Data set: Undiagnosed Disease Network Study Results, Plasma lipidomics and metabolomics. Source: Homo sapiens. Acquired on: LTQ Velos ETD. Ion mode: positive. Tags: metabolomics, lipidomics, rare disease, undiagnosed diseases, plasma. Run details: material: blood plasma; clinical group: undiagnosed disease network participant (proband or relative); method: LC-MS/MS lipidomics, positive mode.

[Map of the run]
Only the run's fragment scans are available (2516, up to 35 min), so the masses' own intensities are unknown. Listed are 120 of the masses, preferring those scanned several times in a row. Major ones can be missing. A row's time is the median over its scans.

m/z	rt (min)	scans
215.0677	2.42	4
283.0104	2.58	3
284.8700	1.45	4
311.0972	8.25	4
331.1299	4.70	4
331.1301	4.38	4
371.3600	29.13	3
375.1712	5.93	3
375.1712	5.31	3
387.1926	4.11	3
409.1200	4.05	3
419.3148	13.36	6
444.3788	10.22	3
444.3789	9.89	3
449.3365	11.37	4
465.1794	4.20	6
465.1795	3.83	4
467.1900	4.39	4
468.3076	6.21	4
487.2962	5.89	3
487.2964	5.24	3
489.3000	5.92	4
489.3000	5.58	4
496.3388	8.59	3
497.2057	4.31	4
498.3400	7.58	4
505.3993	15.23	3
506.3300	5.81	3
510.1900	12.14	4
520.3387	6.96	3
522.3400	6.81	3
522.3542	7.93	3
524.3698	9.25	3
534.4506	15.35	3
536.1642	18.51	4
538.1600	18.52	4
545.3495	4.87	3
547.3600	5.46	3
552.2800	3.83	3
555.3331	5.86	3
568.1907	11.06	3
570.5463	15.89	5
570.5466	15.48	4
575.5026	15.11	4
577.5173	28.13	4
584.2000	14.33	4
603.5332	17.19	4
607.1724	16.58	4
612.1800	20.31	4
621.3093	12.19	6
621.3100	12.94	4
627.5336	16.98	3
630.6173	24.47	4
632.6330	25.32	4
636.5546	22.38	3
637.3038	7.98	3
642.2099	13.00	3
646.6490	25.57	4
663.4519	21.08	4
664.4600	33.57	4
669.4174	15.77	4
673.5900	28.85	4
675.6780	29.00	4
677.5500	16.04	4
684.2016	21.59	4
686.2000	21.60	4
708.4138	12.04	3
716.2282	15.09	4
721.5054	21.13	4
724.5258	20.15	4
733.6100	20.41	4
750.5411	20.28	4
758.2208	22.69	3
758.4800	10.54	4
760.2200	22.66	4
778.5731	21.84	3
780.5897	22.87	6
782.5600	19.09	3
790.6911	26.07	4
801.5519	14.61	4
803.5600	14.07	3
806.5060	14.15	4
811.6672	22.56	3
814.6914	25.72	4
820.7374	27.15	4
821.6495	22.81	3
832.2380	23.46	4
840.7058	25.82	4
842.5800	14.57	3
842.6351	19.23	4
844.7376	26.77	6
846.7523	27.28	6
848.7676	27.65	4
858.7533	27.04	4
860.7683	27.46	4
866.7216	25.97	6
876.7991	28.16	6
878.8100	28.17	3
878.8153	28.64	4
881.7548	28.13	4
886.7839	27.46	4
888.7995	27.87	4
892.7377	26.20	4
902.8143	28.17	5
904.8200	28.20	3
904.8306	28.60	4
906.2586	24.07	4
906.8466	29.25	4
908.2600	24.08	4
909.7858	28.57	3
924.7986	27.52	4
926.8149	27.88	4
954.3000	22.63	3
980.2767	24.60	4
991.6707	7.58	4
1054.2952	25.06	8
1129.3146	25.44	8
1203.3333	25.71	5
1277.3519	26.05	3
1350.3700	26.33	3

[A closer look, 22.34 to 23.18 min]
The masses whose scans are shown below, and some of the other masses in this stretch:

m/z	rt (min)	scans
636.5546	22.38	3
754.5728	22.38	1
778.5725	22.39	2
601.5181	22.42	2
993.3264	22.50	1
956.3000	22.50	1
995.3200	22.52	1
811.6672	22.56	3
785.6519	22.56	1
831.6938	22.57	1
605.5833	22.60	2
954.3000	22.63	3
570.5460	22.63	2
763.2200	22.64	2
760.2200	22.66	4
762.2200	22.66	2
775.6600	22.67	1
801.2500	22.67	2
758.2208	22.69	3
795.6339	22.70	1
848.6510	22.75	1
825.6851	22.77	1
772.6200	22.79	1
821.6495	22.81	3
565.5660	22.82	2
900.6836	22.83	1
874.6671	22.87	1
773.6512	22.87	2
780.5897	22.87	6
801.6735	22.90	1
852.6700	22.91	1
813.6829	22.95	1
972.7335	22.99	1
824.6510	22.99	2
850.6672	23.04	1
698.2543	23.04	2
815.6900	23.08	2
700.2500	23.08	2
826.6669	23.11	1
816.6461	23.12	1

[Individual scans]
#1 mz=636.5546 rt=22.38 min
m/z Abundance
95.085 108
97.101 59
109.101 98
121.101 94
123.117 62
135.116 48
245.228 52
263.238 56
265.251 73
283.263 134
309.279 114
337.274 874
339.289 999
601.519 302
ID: diacylglycerol; DG 18:1_18:2; C39H70O5; [M+NH4]+.
Peak assignments: 95.085 C7H11+; 97.101 C7H13+; 109.101 C8H13+; 121.101 C9H13+; 123.117 C9H15+; 135.116 C10H15+; 283.263 C18H35O2+; 309.279 C20H37O2+; 337.274 C21H37O3+; 339.289 C21H39O3+; 601.519 C39H69O4+

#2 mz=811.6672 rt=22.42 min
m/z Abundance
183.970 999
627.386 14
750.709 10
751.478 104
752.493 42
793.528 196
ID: Best ion formula, uncertain: C47H92N2O6P+. This scan alone may not settle the call. Some main peaks are unassigned, so the spectrum may be mixed.

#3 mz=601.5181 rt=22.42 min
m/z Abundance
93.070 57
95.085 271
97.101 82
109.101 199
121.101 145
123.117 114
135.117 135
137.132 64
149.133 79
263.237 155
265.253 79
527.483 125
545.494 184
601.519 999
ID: Comes out with scan 1, and together they fit one molecule, C39H70O5, as [M+NH4]+ there and [M+H-H2O]+ here. So this ion is probably C39H69O4+.
Peak assignments: 93.070 C7H9+; 95.085 C7H11+; 97.101 C7H13+; 109.101 C8H13+; 121.101 C9H13+; 123.117 C9H15+; 135.117 C10H15+; 137.132 C10H17+; 149.133 C11H17+; 263.237 C18H31O+; 265.253 C18H33O+; 527.483 C36H63O2+; 545.494 C36H65O3+; 601.519 precursor

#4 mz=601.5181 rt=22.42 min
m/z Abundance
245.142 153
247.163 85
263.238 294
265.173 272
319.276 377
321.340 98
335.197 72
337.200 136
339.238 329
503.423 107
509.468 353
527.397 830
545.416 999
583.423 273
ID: Comes out with scan 1, and together they fit one molecule, C39H70O5, as [M+NH4]+ there and [M+H-H2O]+ here. The ion is then C39H69O4+.

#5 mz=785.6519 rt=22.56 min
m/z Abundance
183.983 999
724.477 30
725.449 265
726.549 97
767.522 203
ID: Best ion formula, uncertain: C45H90N2O6P+. Some main peaks are unassigned, so the spectrum may be mixed.

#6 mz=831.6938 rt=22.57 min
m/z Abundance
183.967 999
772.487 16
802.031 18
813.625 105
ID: Best ion formula, uncertain: C47H96N2O7P+. This scan alone may not settle the call.

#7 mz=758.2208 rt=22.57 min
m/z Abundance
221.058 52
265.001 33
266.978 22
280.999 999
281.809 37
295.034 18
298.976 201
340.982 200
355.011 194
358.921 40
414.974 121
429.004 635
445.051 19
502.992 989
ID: Reads as siloxane background ion. This scan alone may not settle the call.

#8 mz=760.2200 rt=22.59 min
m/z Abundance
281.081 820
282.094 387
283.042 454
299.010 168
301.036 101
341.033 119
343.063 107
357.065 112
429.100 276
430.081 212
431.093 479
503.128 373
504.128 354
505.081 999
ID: Reads as siloxane background ion. This scan alone may not settle the call.

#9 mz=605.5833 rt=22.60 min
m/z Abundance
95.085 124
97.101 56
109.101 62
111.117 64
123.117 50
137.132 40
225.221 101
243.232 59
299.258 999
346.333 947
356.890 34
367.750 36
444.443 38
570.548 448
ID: Reads as inorganic or metal-containing ion. This scan alone may not settle the call.

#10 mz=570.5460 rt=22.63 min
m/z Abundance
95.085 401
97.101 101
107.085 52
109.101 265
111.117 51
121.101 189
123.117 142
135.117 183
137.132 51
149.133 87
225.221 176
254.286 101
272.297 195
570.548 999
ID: By mass alone: 149.133 C11H17+, 137.132 C10H17+, 135.117 C10H15+, 123.117 C9H15+, 121.101 C9H13+, 111.117 C8H15+, 109.101 C8H13+, 107.085 C8H11+, 97.101 C7H13+, 95.085 C7H11+.

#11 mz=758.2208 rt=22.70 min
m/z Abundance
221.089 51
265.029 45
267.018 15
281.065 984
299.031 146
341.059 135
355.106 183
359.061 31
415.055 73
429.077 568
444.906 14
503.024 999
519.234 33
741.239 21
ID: Reads as siloxane background ion. This scan alone may not settle the call.

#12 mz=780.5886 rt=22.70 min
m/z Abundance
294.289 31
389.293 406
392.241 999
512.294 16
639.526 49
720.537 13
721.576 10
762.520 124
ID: Best ion formula, uncertain: C45H83NO7P+.

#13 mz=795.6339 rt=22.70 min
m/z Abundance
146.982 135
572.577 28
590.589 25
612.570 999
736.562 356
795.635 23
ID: C44H89N2NaO6P+; most likely C44H89N2O6P as [M+Na]+. No structure assigned. Class: Sphingolipids.
Peak assignments: 146.982 C2H5NaO4P+; 736.562 C41H80NNaO6P+; 795.635 precursor

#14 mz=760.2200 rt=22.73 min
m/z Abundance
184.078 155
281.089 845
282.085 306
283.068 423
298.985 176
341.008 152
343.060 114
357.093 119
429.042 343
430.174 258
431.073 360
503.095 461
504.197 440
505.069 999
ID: Reads as siloxane background ion. This scan alone may not settle the call.

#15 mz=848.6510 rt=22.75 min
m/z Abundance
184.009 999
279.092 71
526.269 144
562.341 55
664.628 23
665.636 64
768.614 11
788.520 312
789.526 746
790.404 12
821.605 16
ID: Ion formula C50H91NO7P+; adduct and structure open. This scan alone may not settle the call. Some main peaks are unassigned, so the spectrum may be mixed.

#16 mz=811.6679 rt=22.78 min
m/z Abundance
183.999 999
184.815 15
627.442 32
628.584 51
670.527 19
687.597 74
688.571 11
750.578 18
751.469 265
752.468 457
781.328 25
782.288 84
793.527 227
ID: Best ion formula, uncertain: C47H92N2O6P+. This scan alone may not settle the call.

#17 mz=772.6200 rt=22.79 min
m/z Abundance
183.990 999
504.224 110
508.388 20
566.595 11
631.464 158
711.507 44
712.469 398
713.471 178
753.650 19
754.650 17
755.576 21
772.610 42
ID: Best ion formula, uncertain: C44H87NO7P+. Some main peaks are unassigned, so the spectrum may be mixed.

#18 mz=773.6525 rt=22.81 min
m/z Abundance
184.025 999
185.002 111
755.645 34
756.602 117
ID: Likely the lipid SM 39:1;O2 (C44H89N2O6P, [M+H]+). This scan alone may not settle the call.

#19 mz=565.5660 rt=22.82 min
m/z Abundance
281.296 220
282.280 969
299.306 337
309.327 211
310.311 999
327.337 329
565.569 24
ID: [M+H]+ of C36H72N2O2; probably N-[2-(hexadecanoylamino)ethyl]octadecanamide, CCCCCCCCCCCCCCCCCC(=O)NCCNC(=O)CCCCCCCCCCCCCCC or a near isomer. Class: Fatty Acyls.
Peak assignments: 281.296 C18H37N2+; 282.280 C18H36NO+; 299.306 C18H39N2O+; 309.327 C20H41N2+; 310.311 C20H40NO+; 327.337 C20H43N2O+; 565.569 precursor

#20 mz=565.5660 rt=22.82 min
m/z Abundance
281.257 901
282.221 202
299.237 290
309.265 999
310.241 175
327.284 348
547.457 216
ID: Ion formula C36H73N2O2+; adduct and structure open. This scan alone may not settle the call.

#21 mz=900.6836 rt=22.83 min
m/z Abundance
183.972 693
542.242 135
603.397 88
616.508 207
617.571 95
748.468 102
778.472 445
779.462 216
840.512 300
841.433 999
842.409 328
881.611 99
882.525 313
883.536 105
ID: Best ion formula, uncertain: C54H95NO7P+. This scan alone may not settle the call. Some main peaks are unassigned, so the spectrum may be mixed.

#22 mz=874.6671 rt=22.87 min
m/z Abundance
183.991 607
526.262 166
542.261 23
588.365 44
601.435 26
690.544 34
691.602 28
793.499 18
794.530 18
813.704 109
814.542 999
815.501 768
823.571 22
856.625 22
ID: Best ion formula, uncertain: C52H93NO7P+. This scan alone may not settle the call. Some main peaks are unassigned, so the spectrum may be mixed.

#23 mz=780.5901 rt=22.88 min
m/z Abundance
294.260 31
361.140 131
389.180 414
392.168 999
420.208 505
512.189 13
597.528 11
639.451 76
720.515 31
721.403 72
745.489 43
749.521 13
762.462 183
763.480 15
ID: Ion formula C45H83NO7P+; adduct and structure open. This scan alone may not settle the call.

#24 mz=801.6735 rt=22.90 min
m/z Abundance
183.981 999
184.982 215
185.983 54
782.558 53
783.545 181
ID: Best ion formula, uncertain: C46H92N2O6P+. The selected precursor is its M+2 isotope peak.

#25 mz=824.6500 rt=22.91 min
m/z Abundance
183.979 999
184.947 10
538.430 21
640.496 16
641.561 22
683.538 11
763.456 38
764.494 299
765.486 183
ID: Tentatively the lipid PC 40:2 (C48H92NO8P, [M+H-H2O]+).

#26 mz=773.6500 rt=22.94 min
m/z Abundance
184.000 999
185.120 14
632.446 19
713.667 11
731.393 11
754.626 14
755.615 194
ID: C44H90N2O6P+; most likely C44H89N2O6P as [M+H]+. No structure assigned. This scan alone may not settle the call.
Peak assignments: 184.000 C3H7NO6P+

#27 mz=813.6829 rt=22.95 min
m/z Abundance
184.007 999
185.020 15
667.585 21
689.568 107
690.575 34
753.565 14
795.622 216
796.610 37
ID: Likely the lipid SM 42:2;O2 (C47H93N2O6P, [M+H]+). This scan alone may not settle the call.

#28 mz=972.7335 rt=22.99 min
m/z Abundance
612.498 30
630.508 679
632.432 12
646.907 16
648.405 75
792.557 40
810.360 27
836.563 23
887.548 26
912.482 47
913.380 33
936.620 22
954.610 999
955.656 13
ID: Best ion formula, uncertain: C54H102NO13+. This scan alone may not settle the call. Some main peaks are unassigned, so the spectrum may be mixed.

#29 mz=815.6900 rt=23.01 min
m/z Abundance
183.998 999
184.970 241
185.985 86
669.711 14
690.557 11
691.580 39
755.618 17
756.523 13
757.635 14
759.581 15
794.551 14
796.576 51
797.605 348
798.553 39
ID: Best ion formula, uncertain: C47H94N2O6P+. The selected precursor is its M+2 isotope peak.

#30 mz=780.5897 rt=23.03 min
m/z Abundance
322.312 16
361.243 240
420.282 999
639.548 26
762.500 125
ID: Tentatively the lipid PE 40:3 (C45H84NO8P, [M+H-H2O]+). This scan alone may not settle the call.

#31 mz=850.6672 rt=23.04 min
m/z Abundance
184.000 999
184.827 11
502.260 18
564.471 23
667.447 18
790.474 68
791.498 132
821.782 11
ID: Tentatively the lipid PC O-42:5 (C50H92NO7P, [M+H]+). This scan alone may not settle the call.
Peak assignments: 184.000 C3H7NO6P+

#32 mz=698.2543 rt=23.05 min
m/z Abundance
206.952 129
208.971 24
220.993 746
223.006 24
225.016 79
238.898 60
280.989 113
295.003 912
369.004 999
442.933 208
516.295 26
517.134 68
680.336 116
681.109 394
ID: Reads as siloxane background ion. This scan alone may not settle the call.

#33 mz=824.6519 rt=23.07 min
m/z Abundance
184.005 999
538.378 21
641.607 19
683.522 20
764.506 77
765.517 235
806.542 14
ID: Best ion formula, uncertain: C48H91NO7P+. This scan alone may not settle the call. Some main peaks are unassigned, so the spectrum may be mixed.

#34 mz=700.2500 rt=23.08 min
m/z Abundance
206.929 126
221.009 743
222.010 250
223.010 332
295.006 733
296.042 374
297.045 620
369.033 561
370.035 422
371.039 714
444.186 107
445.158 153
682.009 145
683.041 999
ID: Reads as siloxane background ion. This scan alone may not settle the call.

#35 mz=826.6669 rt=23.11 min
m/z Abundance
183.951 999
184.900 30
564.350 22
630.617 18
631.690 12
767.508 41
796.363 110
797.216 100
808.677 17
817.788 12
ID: Best ion formula, uncertain: C48H93NO7P+. Some main peaks are unassigned, so the spectrum may be mixed.

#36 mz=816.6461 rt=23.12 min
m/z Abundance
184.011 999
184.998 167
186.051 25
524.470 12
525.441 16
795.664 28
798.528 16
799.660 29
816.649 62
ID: Best ion formula, uncertain: C46H91NO8P+. This scan alone may not settle the call. Some main peaks are unassigned, so the spectrum may be mixed.

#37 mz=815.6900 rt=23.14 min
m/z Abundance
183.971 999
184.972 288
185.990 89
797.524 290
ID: Best ion formula, uncertain: C47H94N2O6P+. The selected precursor is its M+2 isotope peak.

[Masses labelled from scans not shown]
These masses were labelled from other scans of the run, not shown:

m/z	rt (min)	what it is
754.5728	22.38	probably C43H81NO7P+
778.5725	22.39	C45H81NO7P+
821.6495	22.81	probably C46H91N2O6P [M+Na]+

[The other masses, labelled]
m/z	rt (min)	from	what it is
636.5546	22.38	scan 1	DG 18:1_18:2, C39H70O5 [M+NH4]+
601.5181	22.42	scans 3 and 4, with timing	probably [M+H-H2O]+ of the molecule that gives 636.5546 (DG 18:1_18:2)
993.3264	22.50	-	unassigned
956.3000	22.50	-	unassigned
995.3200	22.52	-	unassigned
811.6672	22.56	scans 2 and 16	tentatively C47H92N2O6P+ (the spectrum may be mixed)
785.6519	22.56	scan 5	tentatively C45H90N2O6P+ (the spectrum may be mixed)
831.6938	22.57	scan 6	tentatively C47H96N2O7P+
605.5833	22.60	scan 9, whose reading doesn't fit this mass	unassigned
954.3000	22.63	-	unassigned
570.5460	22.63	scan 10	unassigned
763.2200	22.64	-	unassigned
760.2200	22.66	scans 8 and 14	probably a siloxane background ion
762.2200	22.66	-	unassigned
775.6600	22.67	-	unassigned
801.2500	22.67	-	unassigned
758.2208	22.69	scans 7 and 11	probably a siloxane background ion
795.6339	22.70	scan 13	probably C44H89N2O6P [M+Na]+
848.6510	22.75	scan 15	probably C50H91NO7P+ (the spectrum may be mixed)
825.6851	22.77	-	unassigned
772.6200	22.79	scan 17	tentatively C44H87NO7P+ (the spectrum may be mixed)
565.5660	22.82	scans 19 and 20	likely N-[2-(hexadecanoylamino)ethyl]octadecanamide or an isomer, C36H72N2O2 [M+H]+, usually a lab contaminant
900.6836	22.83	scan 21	tentatively C54H95NO7P+ (the spectrum may be mixed)
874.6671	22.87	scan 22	tentatively C52H93NO7P+ (the spectrum may be mixed)
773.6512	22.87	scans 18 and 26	likely SM 39:1;O2, C44H89N2O6P [M+H]+
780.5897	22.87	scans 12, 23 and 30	tentatively PE 40:3, C45H84NO8P [M+H-H2O]+
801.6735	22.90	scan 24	perhaps an isotope peak of C46H92N2O6P+
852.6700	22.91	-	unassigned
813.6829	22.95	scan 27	likely SM 42:2;O2, C47H93N2O6P [M+H]+
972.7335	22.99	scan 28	tentatively C54H102NO13+ (the spectrum may be mixed)
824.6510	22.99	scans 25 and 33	tentatively PC 40:2, C48H92NO8P [M+H-H2O]+
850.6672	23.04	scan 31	tentatively PC O-42:5, C50H92NO7P [M+H]+
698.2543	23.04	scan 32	probably a siloxane background ion
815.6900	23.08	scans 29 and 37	perhaps an isotope peak of C47H94N2O6P+
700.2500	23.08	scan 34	probably a siloxane background ion
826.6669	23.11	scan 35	tentatively C48H93NO7P+ (the spectrum may be mixed)
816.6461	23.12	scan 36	tentatively C46H91NO8P+ (the spectrum may be mixed)

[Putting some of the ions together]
- At 22.38 min, 2 masses probably come from one molecule, DG 18:1_18:2 (C39H70O5): 636.5546 [M+NH4]+ and 601.5181 [M+H-H2O]+.